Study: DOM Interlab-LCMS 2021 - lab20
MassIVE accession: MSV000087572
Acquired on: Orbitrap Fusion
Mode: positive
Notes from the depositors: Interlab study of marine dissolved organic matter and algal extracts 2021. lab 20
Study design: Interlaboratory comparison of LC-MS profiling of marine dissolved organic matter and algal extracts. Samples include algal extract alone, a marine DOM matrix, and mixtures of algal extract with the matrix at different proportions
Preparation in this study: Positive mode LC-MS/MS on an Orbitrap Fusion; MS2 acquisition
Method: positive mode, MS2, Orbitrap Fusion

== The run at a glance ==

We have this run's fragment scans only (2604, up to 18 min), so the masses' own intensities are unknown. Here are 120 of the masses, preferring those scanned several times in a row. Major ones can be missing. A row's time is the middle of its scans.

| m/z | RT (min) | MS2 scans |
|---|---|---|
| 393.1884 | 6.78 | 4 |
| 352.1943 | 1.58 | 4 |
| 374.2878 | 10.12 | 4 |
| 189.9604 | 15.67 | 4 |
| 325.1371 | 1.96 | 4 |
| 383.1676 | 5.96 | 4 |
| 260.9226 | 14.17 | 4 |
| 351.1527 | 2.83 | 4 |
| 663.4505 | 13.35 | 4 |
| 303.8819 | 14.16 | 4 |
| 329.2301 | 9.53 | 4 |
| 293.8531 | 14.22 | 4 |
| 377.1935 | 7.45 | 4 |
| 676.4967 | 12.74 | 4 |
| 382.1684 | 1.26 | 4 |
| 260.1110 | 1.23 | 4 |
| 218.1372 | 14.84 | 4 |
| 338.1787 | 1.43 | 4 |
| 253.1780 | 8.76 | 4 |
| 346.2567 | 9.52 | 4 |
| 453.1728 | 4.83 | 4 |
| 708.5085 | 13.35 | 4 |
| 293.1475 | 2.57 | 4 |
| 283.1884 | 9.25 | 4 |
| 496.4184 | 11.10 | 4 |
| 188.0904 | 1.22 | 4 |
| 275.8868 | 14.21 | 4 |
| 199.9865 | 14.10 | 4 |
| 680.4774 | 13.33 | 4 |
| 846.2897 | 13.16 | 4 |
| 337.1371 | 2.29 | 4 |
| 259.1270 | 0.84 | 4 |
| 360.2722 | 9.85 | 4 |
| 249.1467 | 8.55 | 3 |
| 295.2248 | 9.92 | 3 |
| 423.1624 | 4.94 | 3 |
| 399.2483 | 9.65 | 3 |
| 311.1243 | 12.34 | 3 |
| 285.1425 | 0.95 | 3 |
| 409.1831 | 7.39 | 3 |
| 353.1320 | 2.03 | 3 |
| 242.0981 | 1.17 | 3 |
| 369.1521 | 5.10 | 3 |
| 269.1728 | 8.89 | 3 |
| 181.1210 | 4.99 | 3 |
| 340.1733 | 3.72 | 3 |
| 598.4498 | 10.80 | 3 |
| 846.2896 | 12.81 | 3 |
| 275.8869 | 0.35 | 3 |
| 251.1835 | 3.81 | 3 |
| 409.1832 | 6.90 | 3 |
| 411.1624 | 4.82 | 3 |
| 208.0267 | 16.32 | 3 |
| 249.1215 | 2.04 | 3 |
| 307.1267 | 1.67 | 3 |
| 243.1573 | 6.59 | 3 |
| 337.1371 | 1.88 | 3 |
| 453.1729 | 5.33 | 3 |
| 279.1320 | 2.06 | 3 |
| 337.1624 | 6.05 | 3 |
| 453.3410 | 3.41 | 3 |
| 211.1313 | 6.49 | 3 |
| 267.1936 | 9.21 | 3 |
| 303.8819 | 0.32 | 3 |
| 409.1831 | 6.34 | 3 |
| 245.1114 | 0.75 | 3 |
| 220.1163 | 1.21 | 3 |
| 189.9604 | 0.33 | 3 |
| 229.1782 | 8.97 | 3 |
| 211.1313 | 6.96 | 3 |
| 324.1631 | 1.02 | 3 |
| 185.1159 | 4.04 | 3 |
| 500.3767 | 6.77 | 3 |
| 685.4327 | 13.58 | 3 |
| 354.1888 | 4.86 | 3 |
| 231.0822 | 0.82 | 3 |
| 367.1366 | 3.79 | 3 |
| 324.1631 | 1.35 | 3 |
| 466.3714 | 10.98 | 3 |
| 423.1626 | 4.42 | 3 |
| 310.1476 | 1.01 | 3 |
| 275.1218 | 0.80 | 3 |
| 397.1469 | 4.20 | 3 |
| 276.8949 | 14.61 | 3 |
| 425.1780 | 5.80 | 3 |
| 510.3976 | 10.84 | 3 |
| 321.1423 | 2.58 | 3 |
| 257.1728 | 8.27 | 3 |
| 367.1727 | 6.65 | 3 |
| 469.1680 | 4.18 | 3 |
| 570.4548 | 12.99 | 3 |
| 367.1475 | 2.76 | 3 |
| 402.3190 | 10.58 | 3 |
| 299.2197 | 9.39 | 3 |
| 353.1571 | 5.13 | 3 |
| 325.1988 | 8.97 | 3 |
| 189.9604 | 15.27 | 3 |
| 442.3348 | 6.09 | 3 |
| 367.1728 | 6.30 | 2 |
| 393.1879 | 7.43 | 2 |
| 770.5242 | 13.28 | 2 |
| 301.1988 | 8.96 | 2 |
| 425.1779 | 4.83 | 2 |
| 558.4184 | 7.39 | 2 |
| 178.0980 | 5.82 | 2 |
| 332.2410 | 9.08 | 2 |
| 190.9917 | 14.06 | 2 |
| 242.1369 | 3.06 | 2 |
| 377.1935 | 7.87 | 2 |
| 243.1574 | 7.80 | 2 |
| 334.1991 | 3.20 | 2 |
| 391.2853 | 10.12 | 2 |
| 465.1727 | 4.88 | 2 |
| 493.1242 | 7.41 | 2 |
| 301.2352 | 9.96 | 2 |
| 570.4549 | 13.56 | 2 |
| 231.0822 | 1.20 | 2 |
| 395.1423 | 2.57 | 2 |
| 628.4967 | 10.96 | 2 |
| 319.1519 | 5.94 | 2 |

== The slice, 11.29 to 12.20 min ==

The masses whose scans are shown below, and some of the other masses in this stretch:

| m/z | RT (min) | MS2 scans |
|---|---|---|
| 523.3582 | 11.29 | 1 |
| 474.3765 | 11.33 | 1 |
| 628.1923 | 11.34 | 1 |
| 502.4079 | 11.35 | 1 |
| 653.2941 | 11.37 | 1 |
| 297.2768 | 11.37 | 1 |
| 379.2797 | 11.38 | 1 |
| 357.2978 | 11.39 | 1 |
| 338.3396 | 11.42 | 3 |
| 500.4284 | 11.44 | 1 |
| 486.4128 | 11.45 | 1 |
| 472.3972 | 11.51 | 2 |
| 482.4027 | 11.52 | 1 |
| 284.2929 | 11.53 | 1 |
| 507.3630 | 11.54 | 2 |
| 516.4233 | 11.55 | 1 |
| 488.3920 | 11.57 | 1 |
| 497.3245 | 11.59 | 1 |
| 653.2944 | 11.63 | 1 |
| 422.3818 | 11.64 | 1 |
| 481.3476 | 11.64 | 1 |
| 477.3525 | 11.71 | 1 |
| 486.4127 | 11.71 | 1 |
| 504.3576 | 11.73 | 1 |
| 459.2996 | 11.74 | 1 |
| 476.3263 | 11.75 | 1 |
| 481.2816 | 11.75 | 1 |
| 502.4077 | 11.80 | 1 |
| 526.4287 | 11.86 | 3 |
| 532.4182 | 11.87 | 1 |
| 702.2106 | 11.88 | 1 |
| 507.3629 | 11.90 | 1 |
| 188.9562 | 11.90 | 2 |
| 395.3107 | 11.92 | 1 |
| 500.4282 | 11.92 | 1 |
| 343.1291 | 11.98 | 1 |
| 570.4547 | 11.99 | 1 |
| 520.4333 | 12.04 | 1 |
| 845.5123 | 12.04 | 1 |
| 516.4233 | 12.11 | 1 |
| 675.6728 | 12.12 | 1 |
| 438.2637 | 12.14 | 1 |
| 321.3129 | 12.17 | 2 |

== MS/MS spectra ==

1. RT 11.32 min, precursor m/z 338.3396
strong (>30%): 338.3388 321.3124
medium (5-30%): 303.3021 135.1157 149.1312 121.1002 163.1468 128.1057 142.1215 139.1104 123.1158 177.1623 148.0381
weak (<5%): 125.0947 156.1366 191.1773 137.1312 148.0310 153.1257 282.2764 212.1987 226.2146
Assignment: Tentative: FA 22:1 amide (C22H43NO, [M+H]+). Double-bond position and branching are not determined.
Peak assignments: m/z 338.3388 C22H44NO+ (precursor); m/z 321.3124 C22H41O+ (NH3 lost); m/z 303.3021 C22H39+ (H2O + NH3 lost); m/z 282.2764 C18H36NO+ (C4H8 lost); m/z 226.2146 C14H28NO+; m/z 212.1987 C13H26NO+; m/z 177.1623 C13H21+; m/z 163.1468 C12H19+; m/z 156.1366 C9H18NO+; m/z 153.1257 C10H17O+; m/z 149.1312 C11H17+; m/z 142.1215 C8H16NO+; m/z 139.1104 C9H15O+; m/z 137.1312 C10H17+; m/z 135.1157 C10H15+; m/z 128.1057 C7H14NO+; m/z 123.1158 C9H15+; m/z 121.1002 C9H13+

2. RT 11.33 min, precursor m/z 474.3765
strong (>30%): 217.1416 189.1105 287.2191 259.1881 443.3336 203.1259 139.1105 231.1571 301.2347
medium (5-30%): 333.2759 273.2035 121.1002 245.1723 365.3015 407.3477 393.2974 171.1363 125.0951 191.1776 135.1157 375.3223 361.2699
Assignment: Ion C26H52NO6+, likely [M+NH4]+ of C26H48O6; structure open.
Peak assignments: m/z 443.3336 C25H47O6+ (CH5N lost); m/z 393.2974 C24H41O4+; m/z 375.3223 C25H43O2+; m/z 365.3015 C23H41O3+; m/z 361.2699 C23H37O3+; m/z 301.2347 C17H33O4+; m/z 287.2191 C16H31O4+; m/z 273.2035 C15H29O4+; m/z 259.1881 C14H27O4+; m/z 245.1723 C13H25O4+; m/z 231.1571 C12H23O4+; m/z 217.1416 C11H21O4+; m/z 203.1259 C10H19O4+; m/z 191.1776 C14H23+; m/z 189.1105 C9H17O4+; m/z 171.1363 C10H19O2+; m/z 139.1105 C9H15O+; m/z 135.1157 C10H15+; m/z 125.0951 C8H13O+; m/z 121.1002 C9H13+

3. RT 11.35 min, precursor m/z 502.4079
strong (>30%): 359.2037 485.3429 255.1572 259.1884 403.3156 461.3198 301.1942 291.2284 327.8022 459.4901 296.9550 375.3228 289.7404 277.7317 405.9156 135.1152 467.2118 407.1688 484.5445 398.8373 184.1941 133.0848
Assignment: Low-mass fragments fit 135.1152 C10H15+, 133.0848 C6H13O3+.

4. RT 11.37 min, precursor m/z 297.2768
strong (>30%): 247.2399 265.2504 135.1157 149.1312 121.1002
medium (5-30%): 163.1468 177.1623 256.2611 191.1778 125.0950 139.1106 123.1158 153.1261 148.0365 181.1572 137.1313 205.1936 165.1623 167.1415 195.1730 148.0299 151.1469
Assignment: Ion formula C19H37O2+; adduct and structure open.
Peak assignments: m/z 265.2504 C18H33O+ (CH4O lost); m/z 247.2399 C18H31+; m/z 195.1730 C13H23O+; m/z 181.1572 C12H21O+; m/z 167.1415 C11H19O+; m/z 165.1623 C12H21+; m/z 163.1468 C12H19+; m/z 153.1261 C10H17O+; m/z 151.1469 C11H19+; m/z 149.1312 C11H17+; m/z 139.1106 C9H15O+; m/z 137.1313 C10H17+; m/z 135.1157 C10H15+; m/z 125.0950 C8H13O+; m/z 123.1158 C9H15+; m/z 121.1002 C9H13+

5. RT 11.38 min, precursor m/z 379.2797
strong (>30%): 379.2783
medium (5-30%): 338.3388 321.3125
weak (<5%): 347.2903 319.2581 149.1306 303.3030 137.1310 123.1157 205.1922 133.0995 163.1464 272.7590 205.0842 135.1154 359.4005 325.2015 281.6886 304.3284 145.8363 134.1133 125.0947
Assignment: Neutral losses: C2H4O2 to 319.2581. Low-mass fragments fit 163.1464 C12H19+, 137.1310 C10H17+, 135.1154 C10H15+, 123.1157 C9H15+.

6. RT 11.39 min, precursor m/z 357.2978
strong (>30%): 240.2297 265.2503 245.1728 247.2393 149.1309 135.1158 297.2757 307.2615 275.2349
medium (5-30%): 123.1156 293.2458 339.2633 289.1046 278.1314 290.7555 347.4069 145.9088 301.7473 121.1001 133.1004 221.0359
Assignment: Ion formula probably C21H41O4+.
Peak assignments: m/z 297.2757 C19H37O2+ (C2H4O2 lost); m/z 293.2458 C19H33O2+; m/z 275.2349 C19H31O+; m/z 265.2503 C18H33O+ (C3H8O3 lost); m/z 247.2393 C18H31+; m/z 245.1728 C13H25O4+; m/z 149.1309 C11H17+; m/z 135.1158 C10H15+; m/z 133.1004 C10H13+; m/z 123.1156 C9H15+; m/z 121.1001 C9H13+

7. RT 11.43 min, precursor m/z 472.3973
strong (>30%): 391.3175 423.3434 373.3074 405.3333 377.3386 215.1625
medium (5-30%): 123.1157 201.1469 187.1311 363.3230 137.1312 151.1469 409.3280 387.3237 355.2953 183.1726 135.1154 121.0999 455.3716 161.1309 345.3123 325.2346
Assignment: Ion C27H54NO5+, likely [M+NH4]+ of C27H50O5; structure open.
Peak assignments: m/z 423.3434 C26H47O4+; m/z 409.3280 C25H45O4+; m/z 405.3333 C26H45O3+; m/z 391.3175 C25H43O3+; m/z 377.3386 C25H45O2+; m/z 373.3074 C25H41O2+; m/z 363.3230 C24H43O2+; m/z 345.3123 C24H41O+; m/z 215.1625 C12H23O3+; m/z 201.1469 C11H21O3+; m/z 187.1311 C10H19O3+; m/z 183.1726 C12H23O+; m/z 161.1309 C12H17+; m/z 151.1469 C11H19+; m/z 137.1312 C10H17+; m/z 135.1154 C10H15+; m/z 123.1157 C9H15+; m/z 121.0999 C9H13+

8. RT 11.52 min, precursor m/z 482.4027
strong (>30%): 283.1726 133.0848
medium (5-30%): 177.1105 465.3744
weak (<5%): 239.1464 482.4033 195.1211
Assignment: Ion C25H56NO7+, likely [M+NH4]+ of C25H52O7; structure open.
Ranked candidates for C25H52O7 [M+NH4]+: 24% CCCCCCCCCCCCCOCCOCCOCCOCCOCCOCCO; 8% CCCCCCCCCCCC(C)OCCOCCOCCOCCOCCOCCO (in silico); 68% other
Peak assignments: m/z 482.4033 C25H56NO7+ (precursor); m/z 465.3744 C25H53O7+ (NH3 lost); m/z 283.1726 C12H27O7+

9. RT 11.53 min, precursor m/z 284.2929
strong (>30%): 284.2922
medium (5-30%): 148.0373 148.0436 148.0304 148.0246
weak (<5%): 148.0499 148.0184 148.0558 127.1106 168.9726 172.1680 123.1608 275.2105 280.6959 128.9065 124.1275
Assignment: Ion formula probably C18H38NO+.

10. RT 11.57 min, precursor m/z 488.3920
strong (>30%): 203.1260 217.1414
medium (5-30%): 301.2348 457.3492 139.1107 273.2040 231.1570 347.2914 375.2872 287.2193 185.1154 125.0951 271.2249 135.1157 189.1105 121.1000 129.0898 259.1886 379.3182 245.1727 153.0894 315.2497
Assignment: Ion C27H54NO6+, likely [M+NH4]+ of C27H50O6; structure open.
Peak assignments: m/z 457.3492 C26H49O6+ (CH5N lost); m/z 379.3182 C24H43O3+; m/z 375.2872 C24H39O3+; m/z 315.2497 C18H35O4+; m/z 301.2348 C17H33O4+; m/z 287.2193 C16H31O4+; m/z 273.2040 C15H29O4+; m/z 271.2249 C16H31O3+; m/z 259.1886 C14H27O4+; m/z 245.1727 C13H25O4+; m/z 231.1570 C12H23O4+; m/z 217.1414 C11H21O4+; m/z 203.1260 C10H19O4+; m/z 189.1105 C9H17O4+; m/z 185.1154 C10H17O3+; m/z 153.0894 C9H13O2+; m/z 139.1107 C9H15O+; m/z 135.1157 C10H15+; m/z 129.0898 C7H13O2+; m/z 125.0951 C8H13O+; m/z 121.1000 C9H13+

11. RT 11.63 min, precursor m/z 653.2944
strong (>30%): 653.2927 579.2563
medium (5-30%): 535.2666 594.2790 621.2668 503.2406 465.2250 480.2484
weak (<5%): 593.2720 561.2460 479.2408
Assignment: Ion C37H41N4O7+, likely [M+H]+ of C37H40N4O7; structure open.
Ranked candidates for C37H40N4O7 [M+H]+: 30% C=Cc1c(C)c2cc3nc(c4c5nc(cc6[nH]c(cc1[nH]2)c(C)c6CC)C(C)=C5C(=O)OC4(OC)C(=O)OC)C(CCC(=O)OC)C3C; 24% C=Cc1c2[nH]c(c1C)C=C1N=C(C(=C(O)C(=O)OC)C3=NC(=CC4=NC(=C2)C(C)=C4CC)C(C)=C3C(=O)OC)C(CCC(=O)OC)C1C; 3% CCC1=C(C=O)c2cc3[nH]c(cc4nc(c5c6[nH]c(cc1n2)c(C)c6C(=O)C5(OC)C(=O)OC)C(CCC(=O)OC)C4C)c(C)c3CC (in silico); 43% other
Peak assignments: m/z 653.2927 C37H41N4O7+ (precursor); m/z 621.2668 C36H37N4O6+ (CH4O lost); m/z 579.2563 C34H35N4O5+ (C3H6O2 lost); m/z 535.2666 C33H35N4O3+; m/z 503.2406 C32H31N4O2+; m/z 480.2484 C32H34NO3+; m/z 465.2250 C29H29N4O2+

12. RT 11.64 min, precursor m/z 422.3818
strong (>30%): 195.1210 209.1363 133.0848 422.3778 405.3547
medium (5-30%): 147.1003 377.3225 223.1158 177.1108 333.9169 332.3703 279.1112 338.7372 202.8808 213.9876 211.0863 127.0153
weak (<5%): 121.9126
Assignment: Neutral losses: NH3 to 405.3547, C2H7N to 377.3225. Low-mass fragments fit 147.1003 C7H15O3+, 133.0848 C6H13O3+.

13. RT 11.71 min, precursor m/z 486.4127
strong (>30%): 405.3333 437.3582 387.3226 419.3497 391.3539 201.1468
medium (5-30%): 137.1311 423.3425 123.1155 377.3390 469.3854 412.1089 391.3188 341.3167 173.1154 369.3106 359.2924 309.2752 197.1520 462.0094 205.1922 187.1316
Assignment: Ion formula probably C28H56NO5+.
Peak assignments: m/z 469.3854 C28H53O5+ (NH3 lost); m/z 437.3582 C27H49O4+; m/z 423.3425 C26H47O4+; m/z 419.3497 C27H47O3+; m/z 405.3333 C26H45O3+; m/z 391.3539 C26H47O2+; m/z 387.3226 C26H43O2+; m/z 377.3390 C25H45O2+; m/z 341.3167 C25H41+; m/z 309.2752 C20H37O2+; m/z 201.1468 C11H21O3+; m/z 197.1520 C12H21O2+; m/z 187.1316 C10H19O3+; m/z 173.1154 C9H17O3+; m/z 137.1311 C10H17+; m/z 123.1155 C9H15+

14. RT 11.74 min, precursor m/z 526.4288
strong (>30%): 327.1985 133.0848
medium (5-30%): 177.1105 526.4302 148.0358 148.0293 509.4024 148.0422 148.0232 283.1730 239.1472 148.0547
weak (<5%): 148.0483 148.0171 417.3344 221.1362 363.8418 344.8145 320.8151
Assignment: Ion formula probably C27H60NO8+. The call may need more than this one scan.
Peak assignments: m/z 526.4302 C27H60NO8+ (precursor); m/z 327.1985 C14H31O8+; m/z 283.1730 C12H27O7+; m/z 239.1472 C10H23O6+

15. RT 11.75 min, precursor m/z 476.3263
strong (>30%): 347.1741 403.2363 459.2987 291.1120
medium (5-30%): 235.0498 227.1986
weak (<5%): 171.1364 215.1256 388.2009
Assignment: Ion formula probably C28H47NO3P+.
Ranked candidates for C28H43O3P [M+NH4]+: 44% bis(2,4-ditert-butylphenyl) hydrogen phosphite, CC(C)(C)c1ccc(OP(O)Oc2ccc(C(C)(C)C)cc2C(C)(C)C)c(C(C)(C)C)c1; 56% other
Peak assignments: m/z 459.2987 C28H44O3P+ (NH3 lost); m/z 403.2363 C24H36O3P+ (C4H11N lost); m/z 347.1741 C20H28O3P+; m/z 291.1120 C16H20O3P+; m/z 235.0498 C12H12O3P+

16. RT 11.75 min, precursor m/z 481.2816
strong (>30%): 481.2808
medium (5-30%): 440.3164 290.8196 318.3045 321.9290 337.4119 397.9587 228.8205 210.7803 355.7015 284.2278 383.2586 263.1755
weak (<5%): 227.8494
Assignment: Ion formula probably C28H43NaO3P+. This ion alone may not settle the call.

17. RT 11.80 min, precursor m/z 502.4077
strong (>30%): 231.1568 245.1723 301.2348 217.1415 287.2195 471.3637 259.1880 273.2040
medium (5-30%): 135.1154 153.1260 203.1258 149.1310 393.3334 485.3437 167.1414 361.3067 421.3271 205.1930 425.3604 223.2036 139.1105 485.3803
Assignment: Ion C28H56NO6+, likely [M+NH4]+ of C28H52O6; structure open.
Peak assignments: m/z 485.3803 C28H53O6+ (NH3 lost); m/z 471.3637 C27H51O6+ (CH5N lost); m/z 421.3271 C26H45O4+; m/z 393.3334 C25H45O3+; m/z 301.2348 C17H33O4+; m/z 287.2195 C16H31O4+; m/z 273.2040 C15H29O4+; m/z 259.1880 C14H27O4+; m/z 245.1723 C13H25O4+; m/z 231.1568 C12H23O4+; m/z 223.2036 C15H27O+; m/z 217.1415 C11H21O4+; m/z 205.1930 C15H25+; m/z 203.1258 C10H19O4+; m/z 167.1414 C11H19O+; m/z 153.1260 C10H17O+; m/z 149.1310 C11H17+; m/z 139.1105 C9H15O+; m/z 135.1154 C10H15+

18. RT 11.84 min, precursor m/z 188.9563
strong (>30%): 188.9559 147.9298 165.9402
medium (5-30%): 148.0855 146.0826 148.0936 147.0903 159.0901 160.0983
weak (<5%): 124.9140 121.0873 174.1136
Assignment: Unassigned.

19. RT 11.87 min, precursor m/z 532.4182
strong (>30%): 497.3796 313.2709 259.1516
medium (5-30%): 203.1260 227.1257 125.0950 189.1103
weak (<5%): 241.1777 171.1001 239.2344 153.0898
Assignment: Ion C29H58NO7+, likely [M+NH4]+ of C29H54O7; structure open.
Ranked candidates for C29H54O7 [M+NH4]+: 5% CCCCCCCCCCCCCCCC(=O)OCC(CO)OC(=O)CCCCCCCC(=O)OC (in silico); 5% CCCCCCCCCCCCCCCC(=O)OC(CO)COC(=O)CCCCCCCC(=O)OC (in silico); 90% other
Peak assignments: m/z 497.3796 C29H53O6+ (H2O + NH3 lost); m/z 313.2709 C19H37O3+; m/z 259.1516 C13H23O5+; m/z 241.1777 C14H25O3+; m/z 227.1257 C12H19O4+; m/z 203.1260 C10H19O4+; m/z 189.1103 C9H17O4+; m/z 125.0950 C8H13O+

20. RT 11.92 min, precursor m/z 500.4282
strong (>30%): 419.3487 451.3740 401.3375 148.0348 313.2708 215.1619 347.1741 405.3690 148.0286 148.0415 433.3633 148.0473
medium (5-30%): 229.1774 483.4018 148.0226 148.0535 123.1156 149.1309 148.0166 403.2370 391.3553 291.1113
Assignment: Ion formula probably C29H58NO5+.
Peak assignments: m/z 483.4018 C29H55O5+ (NH3 lost); m/z 451.3740 C28H51O4+; m/z 433.3633 C28H49O3+; m/z 419.3487 C27H47O3+; m/z 405.3690 C27H49O2+; m/z 401.3375 C27H45O2+; m/z 313.2708 C19H37O3+; m/z 229.1774 C13H25O3+; m/z 215.1619 C12H23O3+; m/z 149.1309 C11H17+; m/z 148.0226 C4H6NO5+; m/z 123.1156 C9H15+

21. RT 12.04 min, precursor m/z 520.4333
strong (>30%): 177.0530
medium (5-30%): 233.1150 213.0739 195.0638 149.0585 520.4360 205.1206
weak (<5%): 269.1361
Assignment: Ion C32H58NO4+, likely [M+NH4]+ of C32H54O4; structure open.
Peak assignments: m/z 520.4360 C32H58NO4+ (precursor); m/z 233.1150 C14H17O3+; m/z 205.1206 C13H17O2+; m/z 195.0638 C10H11O4+; m/z 177.0530 C10H9O3+; m/z 149.0585 C9H9O2+

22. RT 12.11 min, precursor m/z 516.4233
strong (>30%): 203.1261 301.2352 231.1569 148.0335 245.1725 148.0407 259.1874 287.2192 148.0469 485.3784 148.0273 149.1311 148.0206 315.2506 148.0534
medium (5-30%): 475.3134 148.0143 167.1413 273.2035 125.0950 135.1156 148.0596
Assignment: Low-mass fragments fit 167.1413 C11H19O+, 149.1311 C11H17+, 148.0596 C5H10NO4+, 135.1156 C10H15+, 125.0950 C8H13O+. Tentative formulas, best first: C29H58NO6+ 0.35.

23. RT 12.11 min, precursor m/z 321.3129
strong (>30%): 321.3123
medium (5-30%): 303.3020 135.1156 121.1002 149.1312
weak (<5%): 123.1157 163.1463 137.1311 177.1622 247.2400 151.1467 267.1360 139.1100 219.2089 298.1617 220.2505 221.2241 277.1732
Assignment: Ion formula C22H41O+; adduct and structure open.
Peak assignments: m/z 321.3123 C22H41O+ (precursor); m/z 303.3020 C22H39+ (H2O lost); m/z 247.2400 C18H31+ (C4H10O lost); m/z 221.2241 C16H29+; m/z 219.2089 C16H27+; m/z 177.1622 C13H21+; m/z 163.1463 C12H19+; m/z 151.1467 C11H19+; m/z 149.1312 C11H17+; m/z 139.1100 C9H15O+; m/z 137.1311 C10H17+; m/z 135.1156 C10H15+; m/z 123.1157 C9H15+; m/z 121.1002 C9H13+

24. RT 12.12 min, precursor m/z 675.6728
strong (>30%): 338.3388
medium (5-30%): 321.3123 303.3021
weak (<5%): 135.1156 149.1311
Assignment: Ion formula C44H87N2O2+; adduct and structure open.
Peak assignments: m/z 338.3388 C22H44NO+; m/z 321.3123 C22H41O+; m/z 303.3021 C22H39+; m/z 149.1311 C11H17+; m/z 135.1156 C10H15+

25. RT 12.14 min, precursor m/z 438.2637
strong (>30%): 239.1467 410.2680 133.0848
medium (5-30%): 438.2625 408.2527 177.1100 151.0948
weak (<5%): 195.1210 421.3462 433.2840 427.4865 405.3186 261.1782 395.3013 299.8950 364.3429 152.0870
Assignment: Neutral losses: CO to 410.2680, CH2O to 408.2527. Low-mass fragments fit 133.0848 C6H13O3+.

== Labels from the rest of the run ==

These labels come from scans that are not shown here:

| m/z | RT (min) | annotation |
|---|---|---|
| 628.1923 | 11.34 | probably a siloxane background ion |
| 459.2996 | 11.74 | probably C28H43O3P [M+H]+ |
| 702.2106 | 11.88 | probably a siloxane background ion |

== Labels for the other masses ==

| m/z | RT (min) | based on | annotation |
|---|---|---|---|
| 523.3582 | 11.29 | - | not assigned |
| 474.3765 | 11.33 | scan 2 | probably C26H48O6 [M+NH4]+ |
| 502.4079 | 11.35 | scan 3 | not assigned |
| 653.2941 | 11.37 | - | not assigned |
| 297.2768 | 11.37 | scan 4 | C19H37O2+ |
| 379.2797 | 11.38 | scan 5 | not assigned |
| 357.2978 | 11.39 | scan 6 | tentatively C21H41O4+ |
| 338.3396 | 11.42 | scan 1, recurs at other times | tentatively FA 22:1 amide or an isomer, C22H43NO [M+H]+, usually a lab contaminant (perhaps background, or a peak's tail) |
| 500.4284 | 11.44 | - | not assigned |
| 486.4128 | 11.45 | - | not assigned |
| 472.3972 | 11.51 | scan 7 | probably C27H50O5 [M+NH4]+ |
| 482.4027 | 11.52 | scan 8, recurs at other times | probably C25H52O7 [M+NH4]+ (perhaps background, or a peak's tail) |
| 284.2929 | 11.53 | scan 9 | tentatively C18H38NO+ |
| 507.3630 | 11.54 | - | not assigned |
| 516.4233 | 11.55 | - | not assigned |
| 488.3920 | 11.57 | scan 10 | probably C27H50O6 [M+NH4]+ |
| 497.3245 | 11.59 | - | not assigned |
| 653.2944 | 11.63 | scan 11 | probably C37H40N4O7 [M+H]+ |
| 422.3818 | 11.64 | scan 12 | not assigned |
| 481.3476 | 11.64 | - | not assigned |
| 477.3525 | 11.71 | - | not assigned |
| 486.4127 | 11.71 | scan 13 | tentatively C28H56NO5+ |
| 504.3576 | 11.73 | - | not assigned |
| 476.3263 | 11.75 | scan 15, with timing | probably [M+NH4]+ of the molecule that gives 459.2996 (C28H43O3P) |
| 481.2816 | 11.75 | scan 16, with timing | probably [M+Na]+ of the molecule that gives 459.2996 (C28H43O3P) |
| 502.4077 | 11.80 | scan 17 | probably C28H52O6 [M+NH4]+ |
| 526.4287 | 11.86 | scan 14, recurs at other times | tentatively C27H60NO8+ (perhaps background, or a peak's tail) |
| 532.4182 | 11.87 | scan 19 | probably C29H54O7 [M+NH4]+ |
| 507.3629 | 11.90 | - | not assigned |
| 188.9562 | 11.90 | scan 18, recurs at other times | not assigned (perhaps background, or a peak's tail) |
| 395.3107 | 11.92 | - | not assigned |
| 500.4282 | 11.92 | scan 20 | tentatively C29H58NO5+ |
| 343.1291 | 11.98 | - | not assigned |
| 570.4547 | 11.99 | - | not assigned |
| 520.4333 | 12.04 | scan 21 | probably C32H54O4 [M+NH4]+ |
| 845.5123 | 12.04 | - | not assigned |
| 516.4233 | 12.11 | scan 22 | not assigned |
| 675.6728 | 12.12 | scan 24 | C44H87N2O2+ |
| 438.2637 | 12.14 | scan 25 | not assigned |
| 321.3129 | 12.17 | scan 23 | C22H41O+ |

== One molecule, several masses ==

- At 11.74 min, 3 masses probably come from one molecule, C28H43O3P: 459.2996 [M+H]+, 481.2816 [M+Na]+ and 476.3263 [M+NH4]+.